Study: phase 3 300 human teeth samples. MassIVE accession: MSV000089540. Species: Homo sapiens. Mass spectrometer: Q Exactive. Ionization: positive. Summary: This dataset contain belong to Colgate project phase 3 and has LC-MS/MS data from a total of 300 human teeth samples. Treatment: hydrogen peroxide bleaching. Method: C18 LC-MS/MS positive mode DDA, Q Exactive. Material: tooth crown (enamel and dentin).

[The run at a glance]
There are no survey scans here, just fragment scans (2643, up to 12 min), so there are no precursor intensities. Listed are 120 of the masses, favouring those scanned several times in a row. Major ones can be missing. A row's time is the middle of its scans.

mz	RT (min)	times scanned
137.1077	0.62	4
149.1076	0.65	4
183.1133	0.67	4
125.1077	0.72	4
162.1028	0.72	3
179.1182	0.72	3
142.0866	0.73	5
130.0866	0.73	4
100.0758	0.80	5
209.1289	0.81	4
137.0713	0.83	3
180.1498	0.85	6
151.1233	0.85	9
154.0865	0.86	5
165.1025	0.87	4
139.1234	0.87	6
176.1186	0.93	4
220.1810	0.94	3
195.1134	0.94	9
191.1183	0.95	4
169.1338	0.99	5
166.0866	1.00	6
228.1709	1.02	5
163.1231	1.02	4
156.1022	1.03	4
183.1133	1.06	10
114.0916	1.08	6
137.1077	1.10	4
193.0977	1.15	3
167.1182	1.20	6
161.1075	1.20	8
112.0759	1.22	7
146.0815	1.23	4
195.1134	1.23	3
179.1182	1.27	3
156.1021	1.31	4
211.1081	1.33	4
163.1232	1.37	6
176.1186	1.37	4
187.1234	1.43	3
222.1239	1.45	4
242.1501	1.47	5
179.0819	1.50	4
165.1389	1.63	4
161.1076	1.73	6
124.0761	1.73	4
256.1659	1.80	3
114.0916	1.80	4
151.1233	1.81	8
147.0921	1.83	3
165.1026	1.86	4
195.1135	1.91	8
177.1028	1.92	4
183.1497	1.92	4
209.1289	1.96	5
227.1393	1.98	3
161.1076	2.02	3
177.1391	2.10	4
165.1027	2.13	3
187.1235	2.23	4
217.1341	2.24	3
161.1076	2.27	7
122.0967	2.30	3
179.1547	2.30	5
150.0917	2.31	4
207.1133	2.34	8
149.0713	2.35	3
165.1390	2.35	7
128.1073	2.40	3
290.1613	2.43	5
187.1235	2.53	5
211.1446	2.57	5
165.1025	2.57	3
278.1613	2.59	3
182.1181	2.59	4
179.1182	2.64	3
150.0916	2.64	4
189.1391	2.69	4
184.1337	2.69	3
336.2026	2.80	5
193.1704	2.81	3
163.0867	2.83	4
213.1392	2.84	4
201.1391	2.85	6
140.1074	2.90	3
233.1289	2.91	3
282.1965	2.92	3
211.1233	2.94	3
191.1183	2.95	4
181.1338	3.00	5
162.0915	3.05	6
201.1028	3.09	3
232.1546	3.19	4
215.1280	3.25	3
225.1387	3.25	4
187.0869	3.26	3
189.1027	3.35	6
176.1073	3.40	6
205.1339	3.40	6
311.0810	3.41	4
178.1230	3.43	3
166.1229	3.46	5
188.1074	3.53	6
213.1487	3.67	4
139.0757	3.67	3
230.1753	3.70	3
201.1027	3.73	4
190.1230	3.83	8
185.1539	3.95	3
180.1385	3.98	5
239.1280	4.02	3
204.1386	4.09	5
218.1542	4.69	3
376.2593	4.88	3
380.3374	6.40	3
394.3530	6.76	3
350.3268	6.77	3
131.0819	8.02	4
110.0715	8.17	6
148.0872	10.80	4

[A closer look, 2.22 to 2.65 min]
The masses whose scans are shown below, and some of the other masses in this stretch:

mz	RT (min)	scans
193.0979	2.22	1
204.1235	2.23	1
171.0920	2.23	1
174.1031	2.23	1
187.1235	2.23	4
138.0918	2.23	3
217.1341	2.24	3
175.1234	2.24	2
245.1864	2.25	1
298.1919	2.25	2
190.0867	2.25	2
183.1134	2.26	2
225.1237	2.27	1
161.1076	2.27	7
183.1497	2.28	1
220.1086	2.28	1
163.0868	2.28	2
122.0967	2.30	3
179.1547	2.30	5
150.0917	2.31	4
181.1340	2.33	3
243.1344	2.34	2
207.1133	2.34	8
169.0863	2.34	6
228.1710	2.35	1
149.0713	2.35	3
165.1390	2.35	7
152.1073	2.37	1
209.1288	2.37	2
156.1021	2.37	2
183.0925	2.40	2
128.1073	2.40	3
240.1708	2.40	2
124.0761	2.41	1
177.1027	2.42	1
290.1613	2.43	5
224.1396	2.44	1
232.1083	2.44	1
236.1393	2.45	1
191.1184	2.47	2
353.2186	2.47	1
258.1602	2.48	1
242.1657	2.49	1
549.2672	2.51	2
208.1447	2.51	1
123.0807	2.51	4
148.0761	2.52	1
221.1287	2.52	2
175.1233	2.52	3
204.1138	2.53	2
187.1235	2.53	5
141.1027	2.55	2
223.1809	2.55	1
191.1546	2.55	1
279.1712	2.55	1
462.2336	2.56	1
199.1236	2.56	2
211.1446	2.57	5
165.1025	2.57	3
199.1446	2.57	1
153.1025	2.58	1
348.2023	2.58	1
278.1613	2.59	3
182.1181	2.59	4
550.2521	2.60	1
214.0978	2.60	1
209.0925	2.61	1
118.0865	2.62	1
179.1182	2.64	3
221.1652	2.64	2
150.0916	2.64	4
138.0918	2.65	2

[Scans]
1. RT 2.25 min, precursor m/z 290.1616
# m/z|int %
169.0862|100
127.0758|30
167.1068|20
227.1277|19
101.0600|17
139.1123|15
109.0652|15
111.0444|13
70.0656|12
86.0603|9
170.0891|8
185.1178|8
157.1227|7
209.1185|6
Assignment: Likely formula C13H20O6 ([M+NH4]+, ion C13H24NO6+). (p = 0.91).
Ranked candidates for C13H20O6 [M+NH4]+:
- 6,8-dioxotridecanedioic acid, O=C(O)CCCCC(=O)CC(=O)CCCCC(=O)O, p=0.05
- CCC1CC(=O)OC(C)CC(=O)OC(C)CC(=O)O1, p=0.03
- CC(C)(CC(=O)CC(=O)CC(C)(C)C(=O)O)C(=O)O (in silico), p=0.03
- not listed, p=0.89
Peaks:
- 101.0600 = C5H9O2+ (C8H15NO4 lost)
- 109.0652 = C7H9O+ (C6H15NO5 lost)
- 111.0444 = C6H7O2+ (C7H17NO4 lost)
- 127.0758 = C7H11O2+ (C6H13NO4 lost)
- 139.1123 = C9H15O+ (C4H9NO5 lost)
- 157.1227 = C9H17O2+ (C4H7NO4 lost)
- 167.1068 = C10H15O2+ (C3H9NO4 lost)
- 169.0862 = C9H13O3+ (C4H11NO3 lost)
- 185.1178 = C10H17O3+ (C3H7NO3 lost)
- 209.1185 = C12H17O3+
- 227.1277 = C12H19O4+ (CH5NO2 lost)

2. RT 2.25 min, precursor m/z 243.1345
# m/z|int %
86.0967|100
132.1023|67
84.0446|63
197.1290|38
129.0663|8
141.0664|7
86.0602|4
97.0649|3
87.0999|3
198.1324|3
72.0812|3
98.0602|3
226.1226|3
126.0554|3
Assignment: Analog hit: Pyroglutamylvaline | CC(C)C(NC(=O)C1CCC(=O)N1)C(=O)O | [M+H]+ | delta +14.0157 | +CH2. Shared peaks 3, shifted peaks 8. Ion C11H19N2O4+, neutral C11H18N2O4. Suggests one more CH2 (methylated form or homolog). The scaffold is a hypothesis.
Peaks:
- 72.0812 = C4H10N+ (C7H9NO4 lost)
- 84.0446 = C4H6NO+ (C7H13NO3 lost)
- 86.0967 = C5H12N+ (C6H7NO4 lost)
- 98.0602 = C5H8NO+ (C6H11NO3 lost)
- 129.0663 = C5H9N2O2+ (C6H10O2 lost)
- 132.1023 = C6H14NO2+ (C5H5NO2 lost)
- 197.1290 = C10H17N2O2+ (CH2O2 lost)

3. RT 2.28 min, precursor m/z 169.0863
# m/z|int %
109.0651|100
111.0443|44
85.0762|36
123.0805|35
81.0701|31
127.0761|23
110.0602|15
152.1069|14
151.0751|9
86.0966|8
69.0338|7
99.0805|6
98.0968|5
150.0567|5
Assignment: Likely formula C9H12O3 ([M+H]+, ion C9H13O3+). (p = 0.93).
Ranked candidates for C9H12O3 [M+H]+:
- 3-methyl-2-(3-oxobutyl)-2H-furan-5-one, CC(=O)CCC1OC(=O)C=C1C, p=0.22
- 3,5-dimethyl-5-(2-oxopropyl)furan-2-one, CC(=O)CC1(C)C=C(C)C(=O)O1, p=0.10
- CC(=O)CCC1=C(C)COC1=O (in silico), p=0.05
- not listed, p=0.63
Peaks:
- 69.0338 = C4H5O+ (C5H8O2 lost)
- 81.0701 = C6H9+ (C3H4O3 lost)
- 99.0805 = C6H11O+ (C3H2O2 lost)
- 109.0651 = C7H9O+ (C2H4O2 lost)
- 111.0443 = C6H7O2+ (C3H6O lost)
- 123.0805 = C8H11O+ (CH2O2 lost)
- 127.0761 = C7H11O2+ (C2H2O lost)
- 151.0751 = C9H11O2+ (H2O lost)

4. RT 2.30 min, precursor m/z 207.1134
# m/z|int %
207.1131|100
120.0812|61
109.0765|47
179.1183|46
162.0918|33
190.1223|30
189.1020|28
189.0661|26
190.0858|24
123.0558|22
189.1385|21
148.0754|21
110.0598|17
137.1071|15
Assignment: Composition C11H15N2O2+; not identified further. (p = 1.00).
Peaks:
- 109.0765 = C6H9N2+ (C5H6O2 lost)
- 110.0598 = C6H8NO+ (C5H7NO lost)
- 120.0812 = C8H10N+ (C3H5NO2 lost)
- 123.0558 = C6H7N2O+ (C5H8O lost)
- 137.1071 = C8H13N2+ (C3H2O2 lost)
- 148.0754 = C9H10NO+ (C2H5NO lost)
- 162.0918 = C10H12NO+ (CH3NO lost)
- 179.1183 = C10H15N2O+ (CO lost)
- 189.1020 = C11H13N2O+ (H2O lost)
- 190.0858 = C11H12NO2+ (NH3 lost)
- 207.1131 = C11H15N2O2+ precursor

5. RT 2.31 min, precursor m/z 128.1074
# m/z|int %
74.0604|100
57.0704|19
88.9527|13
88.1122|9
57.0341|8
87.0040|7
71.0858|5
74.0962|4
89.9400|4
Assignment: Composition C7H14NO+; not identified further. (p = 0.99).
Peaks:
- 57.0341 = C3H5O+ (C4H9N lost)
- 57.0704 = C4H9+ (C3H5NO lost)
- 71.0858 = C5H11+ (C2H3NO lost)
- 74.0604 = C3H8NO+ (C4H6 lost)

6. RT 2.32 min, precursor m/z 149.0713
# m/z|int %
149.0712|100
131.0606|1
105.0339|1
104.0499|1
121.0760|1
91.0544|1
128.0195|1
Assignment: Composition C8H9N2O+; not identified further. (p = 1.00).
Peaks:
- 91.0544 = C7H7+ (CH2N2O lost)
- 104.0499 = C7H6N+ (CH3NO lost)
- 105.0339 = C7H5O+ (CH4N2 lost)
- 121.0760 = C7H9N2+ (CO lost)
- 131.0606 = C8H7N2+ (H2O lost)
- 149.0712 = C8H9N2O+ precursor

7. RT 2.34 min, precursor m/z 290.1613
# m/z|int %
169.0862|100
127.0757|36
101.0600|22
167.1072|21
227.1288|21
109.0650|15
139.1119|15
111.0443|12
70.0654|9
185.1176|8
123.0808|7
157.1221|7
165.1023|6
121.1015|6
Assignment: Likely formula C13H20O6 ([M+NH4]+, ion C13H24NO6+). (p = 0.91).
Ranked candidates for C13H20O6 [M+NH4]+:
- 6,8-dioxotridecanedioic acid, O=C(O)CCCCC(=O)CC(=O)CCCCC(=O)O, p=0.05
- CCC1CC(=O)OC(C)CC(=O)OC(C)CC(=O)O1, p=0.03
- CC(C)(CC(=O)CC(=O)CC(C)(C)C(=O)O)C(=O)O (in silico), p=0.03
- not listed, p=0.89
Peaks:
- 101.0600 = C5H9O2+ (C8H15NO4 lost)
- 109.0650 = C7H9O+ (C6H15NO5 lost)
- 111.0443 = C6H7O2+ (C7H17NO4 lost)
- 121.1015 = C9H13+ (C4H11NO6 lost)
- 123.0808 = C8H11O+ (C5H13NO5 lost)
- 127.0757 = C7H11O2+ (C6H13NO4 lost)
- 139.1119 = C9H15O+ (C4H9NO5 lost)
- 157.1221 = C9H17O2+ (C4H7NO4 lost)
- 167.1072 = C10H15O2+ (C3H9NO4 lost)
- 169.0862 = C9H13O3+ (C4H11NO3 lost)
- 185.1176 = C10H17O3+ (C3H7NO3 lost)
- 227.1288 = C12H19O4+ (CH5NO2 lost)

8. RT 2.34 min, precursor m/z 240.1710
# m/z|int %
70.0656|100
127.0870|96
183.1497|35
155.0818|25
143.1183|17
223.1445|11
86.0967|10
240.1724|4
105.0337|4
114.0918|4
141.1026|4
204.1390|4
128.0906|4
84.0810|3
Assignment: Composition C12H22N3O2+; not identified further. (p = 0.99).
Peaks:
- 70.0656 = C4H8N+ (C8H14N2O2 lost)
- 86.0967 = C5H12N+ (C7H10N2O2 lost)
- 105.0337 = C7H5O+
- 127.0870 = C6H11N2O+ (C6H11NO lost)
- 143.1183 = C7H15N2O+ (C5H7NO lost)
- 155.0818 = C7H11N2O2+ (C5H11N lost)
- 183.1497 = C10H19N2O+ (C2H3NO lost)
- 223.1445 = C12H19N2O2+ (NH3 lost)
- 240.1724 = C12H22N3O2+ precursor

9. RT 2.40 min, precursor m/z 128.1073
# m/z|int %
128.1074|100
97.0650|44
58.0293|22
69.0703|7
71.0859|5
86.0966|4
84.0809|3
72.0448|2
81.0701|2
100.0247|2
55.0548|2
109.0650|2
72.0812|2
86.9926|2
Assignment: Composition C7H14NO+; not identified further. (p = 1.00).
Peaks:
- 58.0293 = C2H4NO+ (C5H10 lost)
- 69.0703 = C5H9+ (C2H5NO lost)
- 71.0859 = C5H11+ (C2H3NO lost)
- 72.0448 = C3H6NO+ (C4H8 lost)
- 81.0701 = C6H9+ (CH5NO lost)
- 84.0809 = C5H10N+ (C2H4O lost)
- 86.0966 = C5H12N+ (C2H2O lost)
- 97.0650 = C6H9O+ (CH5N lost)
- 128.1074 = C7H14NO+ precursor

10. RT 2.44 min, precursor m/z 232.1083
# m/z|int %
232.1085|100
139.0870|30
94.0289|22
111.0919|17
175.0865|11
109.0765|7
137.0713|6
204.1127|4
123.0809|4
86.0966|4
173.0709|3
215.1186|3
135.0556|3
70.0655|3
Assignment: Likely formula C12H13N3O2 ([M+H]+, ion C12H14N3O2+). (p = 0.96).
Peaks:
- 70.0655 = C4H8N+ (C8H6N2O2 lost)
- 94.0289 = C5H4NO+ (C7H10N2O lost)
- 109.0765 = C6H9N2+ (C6H5NO2 lost)
- 111.0919 = C6H11N2+ (C6H3NO2 lost)
- 123.0809 = C8H11O+ (C4H3N3O lost)
- 135.0556 = C7H7N2O+ (C5H7NO lost)
- 137.0713 = C7H9N2O+ (C5H5NO lost)
- 139.0870 = C7H11N2O+ (C5H3NO lost)
- 173.0709 = C10H9N2O+ (C2H5NO lost)
- 175.0865 = C10H11N2O+ (C2H3NO lost)
- 204.1127 = C11H14N3O+ (CO lost)
- 232.1085 = C12H14N3O2+ precursor

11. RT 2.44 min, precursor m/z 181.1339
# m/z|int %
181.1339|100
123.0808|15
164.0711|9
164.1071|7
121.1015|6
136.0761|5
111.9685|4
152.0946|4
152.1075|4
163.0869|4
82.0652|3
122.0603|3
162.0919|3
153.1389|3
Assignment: Composition C10H17N2O+; not identified further. (p = 0.99).
Peaks:
- 82.0652 = C5H8N+ (C5H9NO lost)
- 121.1015 = C9H13+ (CH4N2O lost)
- 122.0603 = C7H8NO+ (C3H9N lost)
- 123.0808 = C8H11O+ (C2H6N2 lost)
- 136.0761 = C8H10NO+ (C2H7N lost)
- 152.0946 = C8H12N2O+•
- 152.1075 = C9H14NO+ (CH3N lost)
- 153.1389 = C9H17N2+ (CO lost)
- 164.1071 = C10H14NO+ (NH3 lost)
- 181.1339 = C10H17N2O+ precursor

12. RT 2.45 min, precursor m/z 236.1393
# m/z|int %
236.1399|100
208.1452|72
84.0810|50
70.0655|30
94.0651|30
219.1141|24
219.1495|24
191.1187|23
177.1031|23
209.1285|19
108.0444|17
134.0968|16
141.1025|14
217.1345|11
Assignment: Ion formula probably C12H18N3O2+. (p = 0.84).
Peaks:
- 70.0655 = C4H8N+ (C8H10N2O2 lost)
- 84.0810 = C5H10N+ (C7H8N2O2 lost)
- 94.0651 = C6H8N+ (C6H10N2O2 lost)
- 108.0444 = C6H6NO+ (C6H12N2O lost)
- 134.0968 = C9H12N+ (C3H6N2O2 lost)
- 141.1025 = C7H13N2O+ (C5H5NO lost)
- 177.1031 = C10H13N2O+ (C2H5NO lost)
- 191.1187 = C11H15N2O+ (CH3NO lost)
- 208.1452 = C11H18N3O+ (CO lost)
- 209.1285 = C11H17N2O2+ (HCN lost)
- 219.1141 = C12H15N2O2+ (NH3 lost)
- 236.1399 = C12H18N3O2+ precursor

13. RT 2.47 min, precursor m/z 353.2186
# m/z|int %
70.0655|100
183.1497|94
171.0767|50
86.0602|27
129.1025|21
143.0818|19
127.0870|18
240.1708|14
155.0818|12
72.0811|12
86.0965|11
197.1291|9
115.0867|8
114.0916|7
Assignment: Likely formula C17H28N4O4 ([M+H]+, ion C17H29N4O4+). (p = 0.99).
Peaks:
- 70.0655 = C4H8N+
- 72.0811 = C4H10N+
- 86.0602 = C4H8NO+
- 86.0965 = C5H12N+
- 114.0916 = C6H12NO+
- 115.0867 = C5H11N2O+
- 127.0870 = C6H11N2O+
- 129.1025 = C6H13N2O+
- 143.0818 = C6H11N2O2+
- 155.0818 = C7H11N2O2+ (C10H18N2O2 lost)
- 171.0767 = C7H11N2O3+ (C10H18N2O lost)
- 183.1497 = C10H19N2O+ (C7H10N2O3 lost)
- 197.1291 = C10H17N2O2+ (C7H12N2O2 lost)
- 240.1708 = C12H22N3O2+ (C5H7NO2 lost)

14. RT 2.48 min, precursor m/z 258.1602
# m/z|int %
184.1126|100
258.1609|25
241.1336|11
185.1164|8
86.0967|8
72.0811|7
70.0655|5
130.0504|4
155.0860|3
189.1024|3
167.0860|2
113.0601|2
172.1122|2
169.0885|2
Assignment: Ion formula probably C15H20N3O+. (p = 0.55).
Peaks:
- 70.0655 = C4H8N+ (C11H12N2O lost)
- 72.0811 = C4H10N+ (C11H10N2O lost)
- 86.0967 = C5H12N+ (C10H8N2O lost)
- 184.1126 = C13H14N+ (C2H6N2O lost)
- 241.1336 = C15H17N2O+ (NH3 lost)
- 258.1609 = C15H20N3O+ precursor

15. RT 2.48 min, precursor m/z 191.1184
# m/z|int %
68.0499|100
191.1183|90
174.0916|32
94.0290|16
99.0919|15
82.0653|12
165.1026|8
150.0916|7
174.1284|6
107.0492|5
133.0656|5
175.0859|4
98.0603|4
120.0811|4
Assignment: Composition C11H15N2O+; not identified further. (p = 0.97).
Peaks:
- 68.0499 = C4H6N+ (C7H9NO lost)
- 82.0653 = C5H8N+ (C6H7NO lost)
- 94.0290 = C5H4NO+ (C6H11N lost)
- 98.0603 = C5H8NO+ (C6H7N lost)
- 99.0919 = C5H11N2+ (C6H4O lost)
- 107.0492 = C7H7O+ (C4H8N2 lost)
- 133.0656 = C9H9O+ (C2H6N2 lost)
- 150.0916 = C9H12NO+ (C2H3N lost)
- 165.1026 = C9H13N2O+ (C2H2 lost)
- 174.0916 = C11H12NO+ (NH3 lost)
- 191.1183 = C11H15N2O+ precursor

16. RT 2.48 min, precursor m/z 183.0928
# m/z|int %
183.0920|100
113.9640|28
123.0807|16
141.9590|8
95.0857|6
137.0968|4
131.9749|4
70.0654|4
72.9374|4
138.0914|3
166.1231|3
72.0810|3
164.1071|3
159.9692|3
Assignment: Low-mass fragments fit 95.0857 C7H11+. No confident formula. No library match.

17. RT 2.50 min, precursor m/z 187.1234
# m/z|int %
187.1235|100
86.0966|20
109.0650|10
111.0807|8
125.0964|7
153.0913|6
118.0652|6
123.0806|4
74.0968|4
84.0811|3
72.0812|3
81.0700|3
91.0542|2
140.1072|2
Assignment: Ion formula probably C12H15N2+.

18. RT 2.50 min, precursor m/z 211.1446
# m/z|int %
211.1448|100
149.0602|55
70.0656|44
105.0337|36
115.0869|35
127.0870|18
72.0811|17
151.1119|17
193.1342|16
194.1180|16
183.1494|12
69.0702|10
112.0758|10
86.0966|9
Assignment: Ion formula probably C11H19N2O2+. (p = 0.85).
Ranked candidates:
- 3,4-Methylenedioxy-N-methylamphetamine (MDMA), CNC(C)Cc1ccc2c(c1)OCO2 as [M+NH4]+, p=0.09
- Cyclo(proline-leucine), CC(C)CC1NC(=O)C2CCCN2C1=O as [M+H]+, p=0.05
- not listed, p=0.86
Peaks:
- 69.0702 = C5H9+ (C6H10N2O2 lost)
- 70.0656 = C4H8N+ (C7H11NO2 lost)
- 72.0811 = C4H10N+ (C7H9NO2 lost)
- 86.0966 = C5H12N+ (C6H7NO2 lost)
- 105.0337 = C7H5O+
- 112.0758 = C6H10NO+ (C5H9NO lost)
- 115.0869 = C5H11N2O+ (C6H8O lost)
- 127.0870 = C6H11N2O+ (C5H8O lost)
- 151.1119 = C10H15O+ (CH4N2O lost)
- 183.1494 = C10H19N2O+ (CO lost)
- 193.1342 = C11H17N2O+ (H2O lost)
- 194.1180 = C11H16NO2+ (NH3 lost)
- 211.1448 = C11H19N2O2+ precursor

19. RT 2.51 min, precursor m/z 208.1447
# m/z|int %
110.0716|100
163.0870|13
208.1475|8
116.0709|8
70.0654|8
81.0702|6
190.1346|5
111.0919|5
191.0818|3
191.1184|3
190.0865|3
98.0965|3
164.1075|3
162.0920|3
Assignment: Composition C11H18N3O+; not identified further. (p = 1.00).
Peaks:
- 70.0654 = C4H8N+ (C7H10N2O lost)
- 81.0702 = C6H9+ (C5H9N3O lost)
- 110.0716 = C5H8N3+ (C6H10O lost)
- 111.0919 = C6H11N2+ (C5H7NO lost)
- 163.0870 = C9H11N2O+ (C2H7N lost)
- 190.1346 = C11H16N3+ (H2O lost)
- 208.1475 = C11H18N3O+ precursor

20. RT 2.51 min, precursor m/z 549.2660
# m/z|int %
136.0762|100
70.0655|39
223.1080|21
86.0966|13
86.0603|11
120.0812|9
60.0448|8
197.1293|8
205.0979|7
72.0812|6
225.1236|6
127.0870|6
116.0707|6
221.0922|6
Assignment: Formula candidates: C24H41N2O12+ 0.83. If C24H41N2O12+: assigned ions: 225.1236 C11H17N2O3+, 223.1080 C11H15N2O3+, 221.0922 C11H13N2O3+, 205.0979 C11H13N2O2+, 197.1293 C10H17N2O2+, 136.0762 C8H10NO+, 127.0870 C6H11N2O+, 120.0812 C8H10N+, 116.0707 C5H10NO2+, 86.0966 C5H12N+, 86.0603 C4H8NO+, 72.0812 C4H10N+, 70.0655 C4H8N+, 60.0448 C2H6NO+. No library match.

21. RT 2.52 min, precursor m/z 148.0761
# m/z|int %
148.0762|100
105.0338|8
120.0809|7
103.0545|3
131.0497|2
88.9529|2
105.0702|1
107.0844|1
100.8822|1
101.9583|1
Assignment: Composition C9H10NO+; not identified further. (p = 1.00).
Peaks:
- 103.0545 = C8H7+ (CH3NO lost)
- 105.0338 = C7H5O+ (C2H5N lost)
- 105.0702 = C8H9+ (HNCO lost)
- 120.0809 = C8H10N+ (CO lost)
- 131.0497 = C9H7O+ (NH3 lost)
- 148.0762 = C9H10NO+ precursor

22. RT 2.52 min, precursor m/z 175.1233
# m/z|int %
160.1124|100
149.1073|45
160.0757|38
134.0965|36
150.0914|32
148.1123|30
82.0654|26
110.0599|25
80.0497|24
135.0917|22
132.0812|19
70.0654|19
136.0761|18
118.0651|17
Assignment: Composition C11H15N2+; not identified further. (p = 0.91).
Peaks:
- 70.0654 = C4H8N+ (C7H7N lost)
- 80.0497 = C5H6N+ (C6H9N lost)
- 82.0654 = C5H8N+ (C6H7N lost)
- 118.0651 = C8H8N+ (C3H7N lost)
- 132.0812 = C9H10N+ (C2H5N lost)
- 134.0965 = C9H12N+ (C2H3N lost)
- 135.0917 = C8H11N2+ (C3H4 lost)
- 148.1123 = C10H14N+ (HCN lost)
- 149.1073 = C9H13N2+ (C2H2 lost)

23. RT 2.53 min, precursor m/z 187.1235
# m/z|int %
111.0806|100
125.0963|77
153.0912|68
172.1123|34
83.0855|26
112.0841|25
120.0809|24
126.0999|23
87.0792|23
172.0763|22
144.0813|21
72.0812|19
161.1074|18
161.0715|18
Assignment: Low-mass fragments fit 172.1123 C12H14N+, 161.1074 C10H13N2+, 144.0813 C10H10N+, 120.0809 C8H10N+, 83.0855 C6H11+. No confident formula. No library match.

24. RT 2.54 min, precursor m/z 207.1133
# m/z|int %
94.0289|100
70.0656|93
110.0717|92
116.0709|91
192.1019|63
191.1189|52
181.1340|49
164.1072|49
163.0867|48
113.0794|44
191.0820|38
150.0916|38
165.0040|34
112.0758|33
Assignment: Ion formula probably C11H15N2O2+. (p = 0.54).
Peaks:
- 70.0656 = C4H8N+ (C7H7NO2 lost)
- 94.0289 = C5H4NO+ (C6H11NO lost)
- 112.0758 = C6H10NO+ (C5H5NO lost)
- 116.0709 = C5H10NO2+ (C6H5N lost)
- 150.0916 = C9H12NO+ (C2H3NO lost)
- 163.0867 = C9H11N2O+ (C2H4O lost)
- 164.1072 = C10H14NO+ (HNCO lost)
- 191.0820 = C10H11N2O2+ (CH4 lost)

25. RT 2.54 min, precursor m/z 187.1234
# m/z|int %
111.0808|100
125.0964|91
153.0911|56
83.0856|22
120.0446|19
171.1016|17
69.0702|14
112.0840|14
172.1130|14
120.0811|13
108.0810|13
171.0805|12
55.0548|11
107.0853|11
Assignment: Low-mass fragments fit 172.1130 C12H14N+, 120.0811 C8H10N+, 108.0810 C7H10N+, 107.0853 C8H11+, 83.0856 C6H11+, 69.0702 C5H9+, 55.0548 C4H7+. No confident formula. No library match.

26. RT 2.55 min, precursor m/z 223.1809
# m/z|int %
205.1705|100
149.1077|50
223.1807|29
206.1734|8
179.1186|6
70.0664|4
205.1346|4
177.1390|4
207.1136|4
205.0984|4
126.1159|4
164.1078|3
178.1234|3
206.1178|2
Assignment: Likely formula C13H22N2O ([M+H]+, ion C13H23N2O+). (p = 0.75).
Peaks:
- 149.1077 = C9H13N2+ (C4H10O lost)
- 177.1390 = C11H17N2+ (C2H6O lost)
- 179.1186 = C10H15N2O+ (C3H8 lost)
- 205.1705 = C13H21N2+ (H2O lost)
- 223.1807 = C13H23N2O+ precursor

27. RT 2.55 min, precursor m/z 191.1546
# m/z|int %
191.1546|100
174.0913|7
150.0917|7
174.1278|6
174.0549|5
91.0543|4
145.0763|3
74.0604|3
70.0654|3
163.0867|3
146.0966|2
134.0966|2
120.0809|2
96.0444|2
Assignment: Ion formula probably C12H19N2+. This scan alone may not settle the call.

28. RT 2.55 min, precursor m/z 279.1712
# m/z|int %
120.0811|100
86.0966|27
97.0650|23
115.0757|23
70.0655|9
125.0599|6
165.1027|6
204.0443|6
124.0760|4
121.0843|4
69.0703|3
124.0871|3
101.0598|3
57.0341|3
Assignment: Likely formula C15H22N2O3 ([M+H]+, ion C15H23N2O3+). (p = 0.94). Likely class: Carboxylic acids and derivatives.
Peaks:
- 70.0655 = C4H8N+
- 86.0966 = C5H12N+ (C10H11NO3 lost)
- 97.0650 = C6H9O+ (C9H14N2O2 lost)
- 115.0757 = C6H11O2+ (C9H12N2O lost)
- 120.0811 = C8H10N+ (C7H13NO3 lost)
- 124.0760 = C7H10NO+ (C8H13NO2 lost)
- 125.0599 = C7H9O2+ (C8H14N2O lost)
- 165.1027 = C9H13N2O+ (C6H10O2 lost)

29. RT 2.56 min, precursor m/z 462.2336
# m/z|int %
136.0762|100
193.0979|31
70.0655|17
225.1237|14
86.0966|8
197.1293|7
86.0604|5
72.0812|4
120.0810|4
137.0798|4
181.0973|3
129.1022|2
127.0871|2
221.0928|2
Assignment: Low-mass fragments fit 136.0762 C8H10NO+, 86.0966 C5H12N+, 70.0655 C4H8N+. No confident formula. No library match.

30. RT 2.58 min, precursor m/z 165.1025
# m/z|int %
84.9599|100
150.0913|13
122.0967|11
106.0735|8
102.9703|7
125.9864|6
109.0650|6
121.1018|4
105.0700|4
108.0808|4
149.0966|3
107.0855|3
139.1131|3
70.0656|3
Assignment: Composition C9H13N2O+; not identified further. This scan alone may not settle the call. Much of the strong signal is not assigned to this ion.

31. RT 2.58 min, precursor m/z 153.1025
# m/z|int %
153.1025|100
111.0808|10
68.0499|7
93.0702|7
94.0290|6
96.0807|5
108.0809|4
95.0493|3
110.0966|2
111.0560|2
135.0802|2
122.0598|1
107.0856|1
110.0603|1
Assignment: Likely formula C8H12N2O ([M+H]+, ion C8H13N2O+). (p = 0.73).
Peaks:
- 68.0499 = C4H6N+ (C4H7NO lost)
- 93.0702 = C7H9+ (CH4N2O lost)
- 94.0290 = C5H4NO+ (C3H9N lost)
- 95.0493 = C6H7O+ (C2H6N2 lost)
- 96.0807 = C6H10N+ (C2H3NO lost)
- 108.0809 = C7H10N+ (CH3NO lost)
- 110.0603 = C6H8NO+ (C2H5N lost)
- 110.0966 = C7H12N+ (HNCO lost)
- 111.0560 = C5H7N2O+ (C3H6 lost)
- 111.0808 = C7H11O+ (CH2N2 lost)
- 122.0598 = C7H8NO+ (CH5N lost)
- 153.1025 = C8H13N2O+ precursor

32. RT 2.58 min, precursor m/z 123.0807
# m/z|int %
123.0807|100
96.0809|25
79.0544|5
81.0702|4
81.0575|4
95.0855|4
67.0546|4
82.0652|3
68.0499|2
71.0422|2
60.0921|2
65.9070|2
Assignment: Likely formula C8H10O ([M+H]+, ion C8H11O+).

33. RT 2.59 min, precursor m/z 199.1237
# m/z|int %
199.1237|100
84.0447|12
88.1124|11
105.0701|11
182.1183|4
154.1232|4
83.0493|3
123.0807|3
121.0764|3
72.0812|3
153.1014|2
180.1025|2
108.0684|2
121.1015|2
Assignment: Ion formula probably C13H15N2+. This ion alone may not settle the call.

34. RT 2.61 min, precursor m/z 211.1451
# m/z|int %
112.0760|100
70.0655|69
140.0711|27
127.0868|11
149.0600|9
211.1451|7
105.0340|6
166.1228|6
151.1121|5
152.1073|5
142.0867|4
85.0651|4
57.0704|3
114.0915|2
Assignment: Likely formula C11H18N2O2 ([M+H]+, ion C11H19N2O2+). (p = 0.88).
Peaks:
- 70.0655 = C4H8N+ (C7H11NO2 lost)
- 105.0340 = C7H5O+
- 112.0760 = C6H10NO+ (C5H9NO lost)
- 127.0868 = C6H11N2O+ (C5H8O lost)
- 140.0711 = C7H10NO2+ (C4H9N lost)
- 142.0867 = C7H12NO2+ (C4H7N lost)
- 151.1121 = C10H15O+ (CH4N2O lost)
- 152.1073 = C9H14NO+ (C2H5NO lost)
- 166.1228 = C10H16NO+ (CH3NO lost)
- 211.1451 = C11H19N2O2+ precursor

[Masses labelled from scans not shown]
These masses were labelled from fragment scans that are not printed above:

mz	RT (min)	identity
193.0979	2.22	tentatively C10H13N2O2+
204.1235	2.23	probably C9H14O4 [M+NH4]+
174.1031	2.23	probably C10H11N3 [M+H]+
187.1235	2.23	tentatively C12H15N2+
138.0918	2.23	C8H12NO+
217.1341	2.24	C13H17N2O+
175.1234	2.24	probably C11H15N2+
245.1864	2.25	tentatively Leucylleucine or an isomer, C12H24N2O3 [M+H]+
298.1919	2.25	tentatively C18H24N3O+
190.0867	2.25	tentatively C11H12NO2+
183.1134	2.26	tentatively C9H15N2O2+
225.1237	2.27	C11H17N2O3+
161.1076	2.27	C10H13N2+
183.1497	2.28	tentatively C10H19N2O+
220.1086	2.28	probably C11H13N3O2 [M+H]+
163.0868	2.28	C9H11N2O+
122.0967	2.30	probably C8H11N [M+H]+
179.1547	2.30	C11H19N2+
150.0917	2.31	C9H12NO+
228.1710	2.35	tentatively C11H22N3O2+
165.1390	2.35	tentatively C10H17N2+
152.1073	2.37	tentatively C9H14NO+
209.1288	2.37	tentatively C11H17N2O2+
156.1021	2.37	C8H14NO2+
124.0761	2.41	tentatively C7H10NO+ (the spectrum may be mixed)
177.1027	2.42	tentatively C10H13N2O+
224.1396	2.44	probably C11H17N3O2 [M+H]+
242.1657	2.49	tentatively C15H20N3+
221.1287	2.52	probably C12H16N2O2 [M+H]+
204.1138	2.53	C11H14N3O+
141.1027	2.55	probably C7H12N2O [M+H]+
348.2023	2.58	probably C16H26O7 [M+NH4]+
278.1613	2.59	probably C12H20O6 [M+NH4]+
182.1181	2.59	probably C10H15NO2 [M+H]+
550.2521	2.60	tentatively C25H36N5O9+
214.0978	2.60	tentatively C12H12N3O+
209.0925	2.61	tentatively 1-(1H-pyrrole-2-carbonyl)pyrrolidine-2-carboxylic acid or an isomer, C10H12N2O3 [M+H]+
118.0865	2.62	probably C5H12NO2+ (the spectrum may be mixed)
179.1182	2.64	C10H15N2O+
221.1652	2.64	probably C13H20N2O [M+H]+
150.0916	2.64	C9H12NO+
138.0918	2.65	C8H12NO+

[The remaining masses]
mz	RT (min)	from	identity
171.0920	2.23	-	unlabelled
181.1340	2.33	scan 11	C10H17N2O+
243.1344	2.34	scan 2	probably C11H18N2O4 [M+H]+
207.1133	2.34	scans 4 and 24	C11H15N2O2+
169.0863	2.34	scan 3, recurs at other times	probably C9H12O3 [M+H]+ (perhaps background, or a peak's tail)
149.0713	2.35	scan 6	C8H9N2O+
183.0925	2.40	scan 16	unlabelled
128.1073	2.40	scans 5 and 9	C7H14NO+
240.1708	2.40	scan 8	C12H22N3O2+
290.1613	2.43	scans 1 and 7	probably C13H20O6 [M+NH4]+
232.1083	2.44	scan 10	probably C12H13N3O2 [M+H]+
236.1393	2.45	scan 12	tentatively C12H18N3O2+
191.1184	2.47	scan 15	C11H15N2O+
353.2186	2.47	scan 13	probably C17H28N4O4 [M+H]+
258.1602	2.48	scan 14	tentatively C15H20N3O+
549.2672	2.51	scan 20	unlabelled
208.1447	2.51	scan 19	C11H18N3O+
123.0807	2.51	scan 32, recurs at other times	probably C8H10O [M+H]+ (perhaps background, or a peak's tail)
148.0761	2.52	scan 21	C9H10NO+
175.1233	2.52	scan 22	C11H15N2+
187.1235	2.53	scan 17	tentatively C12H15N2+
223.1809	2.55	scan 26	probably C13H22N2O [M+H]+
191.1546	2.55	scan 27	tentatively C12H19N2+
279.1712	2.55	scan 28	probably C15H22N2O3 [M+H]+
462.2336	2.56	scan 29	unlabelled
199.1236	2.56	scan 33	tentatively C13H15N2+
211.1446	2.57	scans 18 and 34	probably C11H18N2O2 [M+H]+
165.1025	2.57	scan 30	probably C9H13N2O+ (the spectrum may be mixed)
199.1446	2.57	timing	probably [M+NH4]+ of the molecule that gives 182.1181 (C10H15NO2)
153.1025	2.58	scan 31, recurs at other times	probably C8H12N2O [M+H]+ (perhaps background, or a peak's tail)

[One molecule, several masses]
- At 2.59 min, 2 masses probably come from one molecule, C10H15NO2: 182.1181 [M+H]+ and 199.1446 [M+NH4]+.